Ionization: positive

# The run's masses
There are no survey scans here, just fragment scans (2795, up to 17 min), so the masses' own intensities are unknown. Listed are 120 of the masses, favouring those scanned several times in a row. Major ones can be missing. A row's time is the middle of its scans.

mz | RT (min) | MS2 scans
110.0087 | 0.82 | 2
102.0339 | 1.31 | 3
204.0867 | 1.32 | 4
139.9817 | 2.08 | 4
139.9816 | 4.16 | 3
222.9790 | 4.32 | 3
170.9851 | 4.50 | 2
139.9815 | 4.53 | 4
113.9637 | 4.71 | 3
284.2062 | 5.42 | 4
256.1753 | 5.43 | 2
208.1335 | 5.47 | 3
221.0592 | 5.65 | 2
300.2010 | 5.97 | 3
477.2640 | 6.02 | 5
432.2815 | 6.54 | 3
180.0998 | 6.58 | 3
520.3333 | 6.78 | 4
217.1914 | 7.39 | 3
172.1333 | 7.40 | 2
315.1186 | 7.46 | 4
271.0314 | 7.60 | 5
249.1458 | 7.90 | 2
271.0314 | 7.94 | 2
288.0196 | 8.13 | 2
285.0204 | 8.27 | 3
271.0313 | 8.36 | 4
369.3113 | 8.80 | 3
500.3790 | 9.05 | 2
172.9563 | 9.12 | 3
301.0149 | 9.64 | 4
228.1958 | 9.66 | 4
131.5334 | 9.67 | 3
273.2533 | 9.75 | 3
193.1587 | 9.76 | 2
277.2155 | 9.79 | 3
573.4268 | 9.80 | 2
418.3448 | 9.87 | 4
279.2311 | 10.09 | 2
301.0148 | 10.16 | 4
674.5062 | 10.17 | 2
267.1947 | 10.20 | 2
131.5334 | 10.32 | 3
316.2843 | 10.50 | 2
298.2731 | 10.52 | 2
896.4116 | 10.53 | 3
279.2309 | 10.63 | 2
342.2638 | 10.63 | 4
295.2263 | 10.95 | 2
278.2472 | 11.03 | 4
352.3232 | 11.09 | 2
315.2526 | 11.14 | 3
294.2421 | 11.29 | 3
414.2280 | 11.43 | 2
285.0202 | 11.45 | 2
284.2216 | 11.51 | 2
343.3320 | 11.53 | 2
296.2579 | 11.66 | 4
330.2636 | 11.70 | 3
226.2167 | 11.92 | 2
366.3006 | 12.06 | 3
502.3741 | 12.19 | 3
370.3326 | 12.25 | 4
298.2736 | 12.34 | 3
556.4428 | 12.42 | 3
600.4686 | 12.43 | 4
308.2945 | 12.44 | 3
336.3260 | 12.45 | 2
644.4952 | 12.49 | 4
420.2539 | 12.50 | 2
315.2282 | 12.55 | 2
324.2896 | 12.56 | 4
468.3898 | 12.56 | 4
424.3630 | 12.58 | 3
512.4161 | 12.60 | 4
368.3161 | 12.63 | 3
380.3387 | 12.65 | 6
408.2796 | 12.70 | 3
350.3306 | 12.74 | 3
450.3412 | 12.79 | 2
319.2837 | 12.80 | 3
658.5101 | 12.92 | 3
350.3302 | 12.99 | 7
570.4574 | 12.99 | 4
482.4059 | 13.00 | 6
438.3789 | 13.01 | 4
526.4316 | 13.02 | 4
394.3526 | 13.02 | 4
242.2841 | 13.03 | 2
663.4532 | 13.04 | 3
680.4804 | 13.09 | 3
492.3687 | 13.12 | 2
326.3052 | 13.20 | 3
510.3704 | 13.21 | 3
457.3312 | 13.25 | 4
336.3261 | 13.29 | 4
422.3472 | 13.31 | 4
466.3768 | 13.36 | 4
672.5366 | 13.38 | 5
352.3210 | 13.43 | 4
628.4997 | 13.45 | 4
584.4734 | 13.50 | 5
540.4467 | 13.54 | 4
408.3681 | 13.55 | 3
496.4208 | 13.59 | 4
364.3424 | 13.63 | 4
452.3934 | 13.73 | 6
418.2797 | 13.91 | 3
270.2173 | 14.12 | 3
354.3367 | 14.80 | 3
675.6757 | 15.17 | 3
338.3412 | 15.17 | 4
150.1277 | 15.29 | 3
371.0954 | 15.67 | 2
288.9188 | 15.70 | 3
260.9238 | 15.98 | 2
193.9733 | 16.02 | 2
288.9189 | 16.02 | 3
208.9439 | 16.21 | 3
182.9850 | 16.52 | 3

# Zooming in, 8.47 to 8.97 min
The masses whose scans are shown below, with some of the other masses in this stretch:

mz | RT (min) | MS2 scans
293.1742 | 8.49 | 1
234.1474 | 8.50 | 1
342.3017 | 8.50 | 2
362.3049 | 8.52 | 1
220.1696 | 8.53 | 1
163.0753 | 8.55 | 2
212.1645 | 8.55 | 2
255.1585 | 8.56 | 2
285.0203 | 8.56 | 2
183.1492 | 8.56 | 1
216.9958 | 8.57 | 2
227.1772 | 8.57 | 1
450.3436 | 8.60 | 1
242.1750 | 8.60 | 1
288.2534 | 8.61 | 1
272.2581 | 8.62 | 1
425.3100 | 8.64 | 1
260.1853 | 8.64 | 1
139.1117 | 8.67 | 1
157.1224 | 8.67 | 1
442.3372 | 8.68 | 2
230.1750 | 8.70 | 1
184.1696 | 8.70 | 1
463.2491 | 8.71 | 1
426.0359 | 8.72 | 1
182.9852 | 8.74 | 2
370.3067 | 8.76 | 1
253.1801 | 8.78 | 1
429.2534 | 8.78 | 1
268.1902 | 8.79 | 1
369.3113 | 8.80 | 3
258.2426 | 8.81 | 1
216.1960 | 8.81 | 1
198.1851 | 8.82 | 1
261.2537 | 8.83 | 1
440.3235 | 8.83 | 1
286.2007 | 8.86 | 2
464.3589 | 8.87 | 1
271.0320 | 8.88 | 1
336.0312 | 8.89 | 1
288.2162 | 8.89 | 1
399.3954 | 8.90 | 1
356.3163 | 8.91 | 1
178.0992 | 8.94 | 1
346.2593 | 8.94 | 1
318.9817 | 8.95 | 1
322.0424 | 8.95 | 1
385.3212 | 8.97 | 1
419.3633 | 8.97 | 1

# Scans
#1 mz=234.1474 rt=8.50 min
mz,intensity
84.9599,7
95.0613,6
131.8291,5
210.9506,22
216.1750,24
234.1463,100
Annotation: Ion formula probably C12H21NNaO2+. Another ion of the same compound would help confirm this.

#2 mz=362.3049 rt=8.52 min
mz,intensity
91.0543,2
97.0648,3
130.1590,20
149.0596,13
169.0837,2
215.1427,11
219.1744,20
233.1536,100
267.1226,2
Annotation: Composition C23H40NO2+; not identified further. Confidence 0.98.
Peak assignments:
130.1590: C8H20N+
149.0596: C9H9O2+
219.1744: C15H23O+
233.1536: C15H21O2+

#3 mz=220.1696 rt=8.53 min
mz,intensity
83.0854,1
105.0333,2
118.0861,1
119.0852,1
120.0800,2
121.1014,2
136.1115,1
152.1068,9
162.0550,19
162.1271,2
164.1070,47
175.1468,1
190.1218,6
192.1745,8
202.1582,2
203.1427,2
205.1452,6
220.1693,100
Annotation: C14H22NO+; most likely C14H21NO as [M+H]+. No structure assigned. Confidence 0.94.
Peak assignments:
152.1068: C9H14NO+ (C5H8 lost)
162.1271: C11H16N+ (C3H6O lost)
164.1070: C10H14NO+ (C4H8 lost)
190.1218: C12H16NO+ (C2H6 lost)
192.1745: C13H22N+ (CO lost)
205.1452: C13H19NO+•
220.1693: C14H22NO+ (precursor)

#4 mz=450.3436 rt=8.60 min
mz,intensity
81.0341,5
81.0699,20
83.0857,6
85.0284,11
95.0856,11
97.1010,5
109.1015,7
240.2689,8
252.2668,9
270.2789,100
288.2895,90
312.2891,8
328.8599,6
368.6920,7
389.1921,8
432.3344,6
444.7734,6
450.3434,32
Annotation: C23H48NO7+; most likely C23H47NO7 as [M+H]+. No structure assigned. Confidence 0.84.
Peak assignments:
81.0341: C5H5O+
81.0699: C6H9+
83.0857: C6H11+
85.0284: C4H5O2+
95.0856: C7H11+
97.1010: C7H13+
109.1015: C8H13+
240.2689: C16H34N+
270.2789: C17H36NO+
288.2895: C17H38NO2+
312.2891: C19H38NO2+
432.3344: C23H46NO6+ (H2O lost)
450.3434: C23H48NO7+ (precursor)

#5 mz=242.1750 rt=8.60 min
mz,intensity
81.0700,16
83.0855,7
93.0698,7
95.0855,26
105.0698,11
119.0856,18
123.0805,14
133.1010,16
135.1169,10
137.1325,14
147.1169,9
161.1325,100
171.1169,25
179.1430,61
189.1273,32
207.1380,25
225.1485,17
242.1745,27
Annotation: Composition C13H24NO3+; not identified further. Confidence 0.99.
Peak assignments:
81.0700: C6H9+
83.0855: C6H11+
93.0698: C7H9+
95.0855: C7H11+
105.0698: C8H9+
119.0856: C9H11+
123.0805: C8H11O+
133.1010: C10H13+
135.1169: C10H15+
137.1325: C10H17+
147.1169: C11H15+
161.1325: C12H17+
171.1169: C13H15+
179.1430: C12H19O+ (CH5NO2 lost)
189.1273: C13H17O+ (2 H2O + NH3 lost)
207.1380: C13H19O2+ (H2O + NH3 lost)
225.1485: C13H21O3+ (NH3 lost)
242.1745: C13H24NO3+ (precursor)

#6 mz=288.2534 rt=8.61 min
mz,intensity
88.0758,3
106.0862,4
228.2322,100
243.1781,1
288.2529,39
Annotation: Composition C16H34NO3+; not identified further. Confidence 0.99.
Peak assignments:
106.0862: C4H12NO2+
228.2322: C14H30NO+ (C2H4O2 lost)
288.2529: C16H34NO3+ (precursor)

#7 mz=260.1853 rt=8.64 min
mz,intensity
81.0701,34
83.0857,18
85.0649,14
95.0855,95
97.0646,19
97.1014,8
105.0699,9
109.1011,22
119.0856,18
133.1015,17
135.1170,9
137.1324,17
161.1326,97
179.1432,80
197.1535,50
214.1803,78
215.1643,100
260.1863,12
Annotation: Composition C13H26NO4+; not identified further. Confidence 0.99.
Peak assignments:
81.0701: C6H9+
83.0857: C6H11+
85.0649: C5H9O+
95.0855: C7H11+
97.0646: C6H9O+
97.1014: C7H13+
105.0699: C8H9+
109.1011: C8H13+
119.0856: C9H11+
133.1015: C10H13+
135.1170: C10H15+
137.1324: C10H17+
161.1326: C12H17+
179.1432: C12H19O+
197.1535: C12H21O2+ (CH5NO2 lost)
214.1803: C12H24NO2+ (CH2O2 lost)
215.1643: C12H23O3+ (CH3NO lost)
260.1863: C13H26NO4+ (precursor)

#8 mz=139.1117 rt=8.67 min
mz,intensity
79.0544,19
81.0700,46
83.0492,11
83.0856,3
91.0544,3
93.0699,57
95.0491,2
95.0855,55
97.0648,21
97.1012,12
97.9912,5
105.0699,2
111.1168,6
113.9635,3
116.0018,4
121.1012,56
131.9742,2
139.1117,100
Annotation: Composition C9H15O+; not identified further. Confidence 1.00.
Peak assignments:
79.0544: C6H7+ (C3H8O lost)
81.0700: C6H9+ (C3H6O lost)
83.0492: C5H7O+ (C4H8 lost)
83.0856: C6H11+ (C3H4O lost)
91.0544: C7H7+
93.0699: C7H9+ (C2H6O lost)
95.0855: C7H11+ (C2H4O lost)
97.0648: C6H9O+ (C3H6 lost)
97.1012: C7H13+ (C2H2O lost)
111.1168: C8H15+ (CO lost)
121.1012: C9H13+ (H2O lost)
139.1117: C9H15O+ (precursor)

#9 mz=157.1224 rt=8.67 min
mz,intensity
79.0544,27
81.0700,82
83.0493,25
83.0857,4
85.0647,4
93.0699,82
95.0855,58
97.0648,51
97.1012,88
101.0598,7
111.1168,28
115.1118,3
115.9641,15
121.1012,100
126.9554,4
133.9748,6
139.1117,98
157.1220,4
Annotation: C9H17O2+; most likely C9H16O2 as [M+H]+. No structure assigned. Confidence 0.93.
Peak assignments:
79.0544: C6H7+
81.0700: C6H9+ (C3H8O2 lost)
83.0493: C5H7O+ (C4H10O lost)
93.0699: C7H9+
95.0855: C7H11+ (C2H6O2 lost)
97.0648: C6H9O+ (C3H8O lost)
97.1012: C7H13+ (C2H4O2 lost)
101.0598: C5H9O2+ (C4H8 lost)
111.1168: C8H15+ (CH2O2 lost)
121.1012: C9H13+ (2 H2O lost)
139.1117: C9H15O+ (H2O lost)
157.1220: C9H17O2+ (precursor)
Structure candidates for C9H16O2 [M+H]+, most likely first:
18% 3-Methyl-4-octanolide, CCCCC1OC(=O)CC1C
6% 4,4-dimethyl-5-propan-2-yloxolan-2-one, CC(C)C1OC(=O)CC1(C)C
5% 4-butyl-4-methyloxolan-2-one, CCCCC1(C)COC(=O)C1
71% something else

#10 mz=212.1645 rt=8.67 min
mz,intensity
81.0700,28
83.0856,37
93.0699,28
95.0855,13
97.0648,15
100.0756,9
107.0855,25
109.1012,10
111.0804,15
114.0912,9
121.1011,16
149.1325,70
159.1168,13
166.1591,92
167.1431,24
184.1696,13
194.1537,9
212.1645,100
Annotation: Composition C12H22NO2+; not identified further. Confidence 1.00.
Peak assignments:
81.0700: C6H9+
83.0856: C6H11+
93.0699: C7H9+
95.0855: C7H11+
97.0648: C6H9O+
100.0756: C5H10NO+
107.0855: C8H11+
109.1012: C8H13+
111.0804: C7H11O+
114.0912: C6H12NO+ (C6H10O lost)
121.1011: C9H13+ (C3H9NO2 lost)
149.1325: C11H17+ (CH5NO2 lost)
159.1168: C12H15+ (2 H2O + NH3 lost)
166.1591: C11H20N+ (CH2O2 lost)
167.1431: C11H19O+ (CH3NO lost)
184.1696: C11H22NO+ (CO lost)
194.1537: C12H20NO+ (H2O lost)
212.1645: C12H22NO2+ (precursor)

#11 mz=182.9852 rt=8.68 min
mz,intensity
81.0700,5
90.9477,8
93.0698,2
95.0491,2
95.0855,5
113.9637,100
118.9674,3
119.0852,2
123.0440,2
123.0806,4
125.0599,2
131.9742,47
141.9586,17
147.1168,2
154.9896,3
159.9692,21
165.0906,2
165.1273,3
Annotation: Unassigned.

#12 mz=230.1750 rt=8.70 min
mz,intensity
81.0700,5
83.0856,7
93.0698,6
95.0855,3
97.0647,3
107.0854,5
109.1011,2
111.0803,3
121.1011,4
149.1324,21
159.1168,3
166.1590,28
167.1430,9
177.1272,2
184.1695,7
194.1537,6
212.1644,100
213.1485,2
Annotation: C12H24NO3+; most likely C12H23NO3 as [M+H]+. No structure assigned. Confidence 0.98. Class: Fatty Acyls.
Peak assignments:
81.0700: C6H9+
83.0856: C6H11+
93.0698: C7H9+
107.0854: C8H11+
149.1324: C11H17+
166.1590: C11H20N+ (CH2O2 + H2O lost)
167.1430: C11H19O+ (CH5NO2 lost)
184.1695: C11H22NO+ (CH2O2 lost)
194.1537: C12H20NO+ (2 H2O lost)
212.1644: C12H22NO2+ (H2O lost)
Structure candidates for C12H23NO3 [M+H]+, most likely first:
21% 12-amino-12-oxododecanoic acid, NC(=O)CCCCCCCCCCC(=O)O (in silico)
79% something else

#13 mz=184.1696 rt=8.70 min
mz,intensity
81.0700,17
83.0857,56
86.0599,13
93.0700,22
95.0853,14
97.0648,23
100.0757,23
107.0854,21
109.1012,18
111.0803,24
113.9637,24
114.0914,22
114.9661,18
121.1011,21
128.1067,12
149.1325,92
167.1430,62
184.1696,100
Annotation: Composition C11H22NO+; not identified further. Confidence 1.00.
Peak assignments:
81.0700: C6H9+
83.0857: C6H11+
86.0599: C4H8NO+ (C7H14 lost)
93.0700: C7H9+
95.0853: C7H11+ (C4H11NO lost)
97.0648: C6H9O+ (C5H13N lost)
100.0757: C5H10NO+ (C6H12 lost)
107.0854: C8H11+
109.1012: C8H13+ (C3H9NO lost)
111.0803: C7H11O+ (C4H11N lost)
114.0914: C6H12NO+ (C5H10 lost)
121.1011: C9H13+
128.1067: C7H14NO+ (C4H8 lost)
149.1325: C11H17+ (H2O + NH3 lost)
167.1430: C11H19O+ (NH3 lost)
184.1696: C11H22NO+ (precursor)

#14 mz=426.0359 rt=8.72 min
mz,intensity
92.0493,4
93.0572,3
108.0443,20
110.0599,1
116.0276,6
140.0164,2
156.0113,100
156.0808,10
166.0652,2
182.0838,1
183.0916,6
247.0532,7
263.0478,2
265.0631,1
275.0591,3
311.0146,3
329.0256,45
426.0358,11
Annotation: C15H16N5O4S3+; most likely C15H15N5O4S3 as [M+H]+. No structure assigned. Confidence 1.00.
Peak assignments:
92.0493: C6H6N+
108.0443: C6H6NO+
116.0276: C3H6N3S+
156.0113: C6H6NO2S+
156.0808: C11H10N+
247.0532: C12H11N2O2S+
329.0256: C10H11N5O4S2+•
426.0358: C15H16N5O4S3+ (precursor)
Structure candidates for C15H15N5O4S3 [M+H]+, most likely first:
22% Cc1nnc(NS(=O)(=O)c2ccc(NS(=O)(=O)c3ccc(N)cc3)cc2)s1 (in silico)
78% something else

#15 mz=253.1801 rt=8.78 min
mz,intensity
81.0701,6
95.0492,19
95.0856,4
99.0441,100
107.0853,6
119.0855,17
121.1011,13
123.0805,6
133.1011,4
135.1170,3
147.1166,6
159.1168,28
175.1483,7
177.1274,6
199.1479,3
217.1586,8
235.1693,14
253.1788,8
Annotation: C15H25O3+; most likely C15H24O3 as [M+H]+. No structure assigned. Confidence 0.83.
Peak assignments:
81.0701: C6H9+
95.0492: C6H7O+
99.0441: C5H7O2+
107.0853: C8H11+
119.0855: C9H11+
121.1011: C9H13+
123.0805: C8H11O+
147.1166: C11H15+
159.1168: C12H15+
175.1483: C13H19+ (C2H6O3 lost)
177.1274: C12H17O+ (C3H8O2 lost)
217.1586: C15H21O+ (2 H2O lost)
235.1693: C15H23O2+ (H2O lost)
253.1788: C15H25O3+ (precursor)
Structure candidates for C15H24O3 [M+H]+, most likely first:
11% CC(=O)CCC(=O)C=CC(CCC(C)=O)C(C)C (in silico)
7% 7-methylidene-10-oxo-4-propan-2-ylundec-5-enoic acid, C=C(C=CC(CCC(=O)O)C(C)C)CCC(C)=O
82% something else

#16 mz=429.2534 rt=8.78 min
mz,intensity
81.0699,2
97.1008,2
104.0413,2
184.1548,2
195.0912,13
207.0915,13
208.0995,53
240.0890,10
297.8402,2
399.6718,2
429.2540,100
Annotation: Ion formula probably C28H33N2O2+. Confidence 0.68.
Peak assignments:
195.0912: C13H11N2+
207.0915: C14H11N2+
208.0995: C14H12N2+•
240.0890: C14H12N2O2+•
429.2540: C28H33N2O2+ (precursor)

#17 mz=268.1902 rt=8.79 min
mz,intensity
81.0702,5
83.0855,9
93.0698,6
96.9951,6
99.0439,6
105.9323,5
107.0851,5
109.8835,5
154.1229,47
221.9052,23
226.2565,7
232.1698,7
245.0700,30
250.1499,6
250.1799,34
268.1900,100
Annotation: C15H26NO3+; most likely C15H25NO3 as [M+H]+. No structure assigned. Confidence 0.76.
Peak assignments:
81.0702: C6H9+
83.0855: C6H11+
93.0698: C7H9+
99.0439: C5H7O2+
107.0851: C8H11+
154.1229: C9H16NO+
232.1698: C15H22NO+ (2 H2O lost)
250.1799: C15H24NO2+ (H2O lost)
268.1900: C15H26NO3+ (precursor)

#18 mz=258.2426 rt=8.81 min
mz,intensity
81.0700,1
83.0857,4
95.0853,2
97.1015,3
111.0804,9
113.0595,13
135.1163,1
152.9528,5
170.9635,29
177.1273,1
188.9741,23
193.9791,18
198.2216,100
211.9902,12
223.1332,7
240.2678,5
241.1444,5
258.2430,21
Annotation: C15H32NO2+; most likely C15H31NO2 as [M+H]+. No structure assigned. Confidence 0.97.
Peak assignments:
111.0804: C7H11O+
113.0595: C6H9O2+
198.2216: C13H28N+ (C2H4O2 lost)
258.2430: C15H32NO2+ (precursor)

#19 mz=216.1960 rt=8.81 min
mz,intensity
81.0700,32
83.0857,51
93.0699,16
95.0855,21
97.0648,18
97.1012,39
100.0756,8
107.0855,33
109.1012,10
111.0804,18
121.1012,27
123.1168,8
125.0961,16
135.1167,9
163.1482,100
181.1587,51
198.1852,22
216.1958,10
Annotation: Composition C12H26NO2+; not identified further. Confidence 1.00.
Peak assignments:
81.0700: C6H9+
83.0857: C6H11+
93.0699: C7H9+
95.0855: C7H11+
97.0648: C6H9O+
97.1012: C7H13+
100.0756: C5H10NO+
107.0855: C8H11+
109.1012: C8H13+
111.0804: C7H11O+
121.1012: C9H13+
123.1168: C9H15+
135.1167: C10H15+
163.1482: C12H19+ (2 H2O + NH3 lost)
181.1587: C12H21O+ (H2O + NH3 lost)
198.1852: C12H24NO+ (H2O lost)
216.1958: C12H26NO2+ (precursor)

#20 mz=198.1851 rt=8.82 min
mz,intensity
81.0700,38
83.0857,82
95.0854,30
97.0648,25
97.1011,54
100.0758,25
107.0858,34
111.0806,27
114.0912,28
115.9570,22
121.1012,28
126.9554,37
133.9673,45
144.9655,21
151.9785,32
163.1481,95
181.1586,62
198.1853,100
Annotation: Composition C12H24NO+; not identified further. Confidence 1.00.
Peak assignments:
81.0700: C6H9+
83.0857: C6H11+
95.0854: C7H11+
97.0648: C6H9O+
97.1011: C7H13+
100.0758: C5H10NO+ (C7H14 lost)
107.0858: C8H11+
111.0806: C7H11O+ (C5H13N lost)
114.0912: C6H12NO+ (C6H12 lost)
121.1012: C9H13+
163.1481: C12H19+ (H2O + NH3 lost)
181.1586: C12H21O+ (NH3 lost)
198.1853: C12H24NO+ (precursor)

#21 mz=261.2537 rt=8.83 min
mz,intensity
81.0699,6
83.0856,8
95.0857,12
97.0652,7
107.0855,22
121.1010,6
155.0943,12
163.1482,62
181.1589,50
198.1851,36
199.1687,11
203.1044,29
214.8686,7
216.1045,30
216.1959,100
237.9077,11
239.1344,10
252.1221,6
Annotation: Precursor loses C2H7N to 216.1959. Small ions: 83.0856 C6H11+.

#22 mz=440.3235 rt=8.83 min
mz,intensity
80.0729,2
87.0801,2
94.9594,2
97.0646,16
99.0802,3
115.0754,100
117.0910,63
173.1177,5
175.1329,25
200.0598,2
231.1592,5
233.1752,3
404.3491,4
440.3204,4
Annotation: C21H46NO8+; most likely C21H42O8 as [M+NH4]+. No structure assigned. Confidence 0.98. Class: Organooxygen compounds.
Peak assignments:
97.0646: C6H9O+
115.0754: C6H11O2+
117.0910: C6H13O2+
173.1177: C9H17O3+
175.1329: C9H19O3+
231.1592: C12H23O4+
440.3204: C21H46NO8+ (precursor)
Structure candidates for C21H42O8 [M+NH4]+, most likely first:
13% CC(O)COC(C)COC(C)COC(C)COC(C)COC(C)COCC1CO1 (in silico)
87% something else

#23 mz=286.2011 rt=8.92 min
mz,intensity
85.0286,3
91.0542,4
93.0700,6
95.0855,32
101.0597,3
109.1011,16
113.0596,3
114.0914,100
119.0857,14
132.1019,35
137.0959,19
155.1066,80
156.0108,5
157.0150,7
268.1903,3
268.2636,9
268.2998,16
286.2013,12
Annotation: Composition C15H28NO4+; not identified further. Confidence 1.00.
Peak assignments:
93.0700: C7H9+
95.0855: C7H11+
109.1011: C8H13+
114.0914: C6H12NO+
119.0857: C9H11+
132.1019: C6H14NO2+
137.0959: C9H13O+
155.1066: C9H15O2+
286.2013: C15H28NO4+ (precursor)

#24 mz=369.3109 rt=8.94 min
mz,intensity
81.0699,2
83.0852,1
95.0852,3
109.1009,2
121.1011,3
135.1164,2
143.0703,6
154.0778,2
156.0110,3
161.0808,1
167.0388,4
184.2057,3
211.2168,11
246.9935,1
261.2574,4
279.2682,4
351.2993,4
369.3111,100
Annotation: Ion formula probably C21H41N2O3+. Confidence 0.82.
Peak assignments:
81.0699: C6H9+
83.0852: C6H11+
95.0852: C7H11+
109.1009: C8H13+
121.1011: C9H13+
135.1164: C10H15+
143.0703: C7H11O3+
154.0778: C12H10+•
184.2057: C12H26N+
211.2168: C13H27N2+
261.2574: C19H33+
279.2682: C19H35O+ (C2H6N2O2 lost)
351.2993: C21H39N2O2+ (H2O lost)
369.3111: C21H41N2O3+ (precursor)

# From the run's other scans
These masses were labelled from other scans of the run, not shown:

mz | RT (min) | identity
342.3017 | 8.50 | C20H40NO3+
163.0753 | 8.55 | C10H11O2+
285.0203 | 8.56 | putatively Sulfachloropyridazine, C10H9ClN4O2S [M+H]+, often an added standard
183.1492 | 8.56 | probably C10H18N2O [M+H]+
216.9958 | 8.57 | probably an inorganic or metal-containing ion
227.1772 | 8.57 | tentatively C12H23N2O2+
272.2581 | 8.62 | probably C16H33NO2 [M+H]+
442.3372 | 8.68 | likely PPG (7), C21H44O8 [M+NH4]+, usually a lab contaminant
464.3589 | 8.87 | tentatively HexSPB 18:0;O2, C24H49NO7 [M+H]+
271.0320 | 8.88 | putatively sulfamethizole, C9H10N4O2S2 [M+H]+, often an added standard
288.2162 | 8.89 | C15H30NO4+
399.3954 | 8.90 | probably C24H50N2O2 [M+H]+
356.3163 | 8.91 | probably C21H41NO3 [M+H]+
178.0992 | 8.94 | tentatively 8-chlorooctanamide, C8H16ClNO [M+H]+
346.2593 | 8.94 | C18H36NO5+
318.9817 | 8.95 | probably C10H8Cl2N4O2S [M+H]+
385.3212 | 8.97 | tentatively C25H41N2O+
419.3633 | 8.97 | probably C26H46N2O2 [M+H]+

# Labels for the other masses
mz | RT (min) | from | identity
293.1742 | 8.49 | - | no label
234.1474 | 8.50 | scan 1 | tentatively C12H21NNaO2+
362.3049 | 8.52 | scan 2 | C23H40NO2+
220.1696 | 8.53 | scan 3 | probably C14H21NO [M+H]+
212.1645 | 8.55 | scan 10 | C12H22NO2+
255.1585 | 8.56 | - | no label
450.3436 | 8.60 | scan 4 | probably C23H47NO7 [M+H]+
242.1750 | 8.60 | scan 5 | C13H24NO3+
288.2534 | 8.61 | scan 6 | C16H34NO3+
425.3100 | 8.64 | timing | probably [M+H]+ of the molecule that gives 442.3372 (likely PPG (7)), usually a lab contaminant
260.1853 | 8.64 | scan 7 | C13H26NO4+
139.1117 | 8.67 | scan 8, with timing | probably [M+H-H2O]+ of the molecule that gives 157.1224 (C9H16O2)
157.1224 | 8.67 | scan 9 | probably C9H16O2 [M+H]+
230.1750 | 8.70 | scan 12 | probably C12H23NO3 [M+H]+
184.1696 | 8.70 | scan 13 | C11H22NO+
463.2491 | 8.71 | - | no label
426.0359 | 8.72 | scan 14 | probably C15H15N5O4S3 [M+H]+
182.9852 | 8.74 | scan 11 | no label
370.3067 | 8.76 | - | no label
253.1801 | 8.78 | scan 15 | probably C15H24O3 [M+H]+
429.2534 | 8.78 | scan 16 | tentatively C28H33N2O2+
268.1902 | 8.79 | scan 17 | probably C15H25NO3 [M+H]+
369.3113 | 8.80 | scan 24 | tentatively C21H41N2O3+
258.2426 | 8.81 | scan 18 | probably C15H31NO2 [M+H]+
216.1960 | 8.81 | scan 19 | C12H26NO2+
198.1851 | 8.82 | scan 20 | C12H24NO+
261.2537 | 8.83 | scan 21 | no label
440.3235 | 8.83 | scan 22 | probably C21H42O8 [M+NH4]+
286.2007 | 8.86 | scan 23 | C15H28NO4+
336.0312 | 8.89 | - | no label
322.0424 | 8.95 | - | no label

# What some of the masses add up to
- At 8.67 min, 2 masses probably come from one molecule, C9H16O2: 157.1224 [M+H]+ and 139.1117 [M+H-H2O]+.
- At 8.68 min, 2 masses probably come from one molecule, likely PPG (7) (C21H44O8), usually a lab contaminant: 442.3372 [M+NH4]+ and 425.3100 [M+H]+.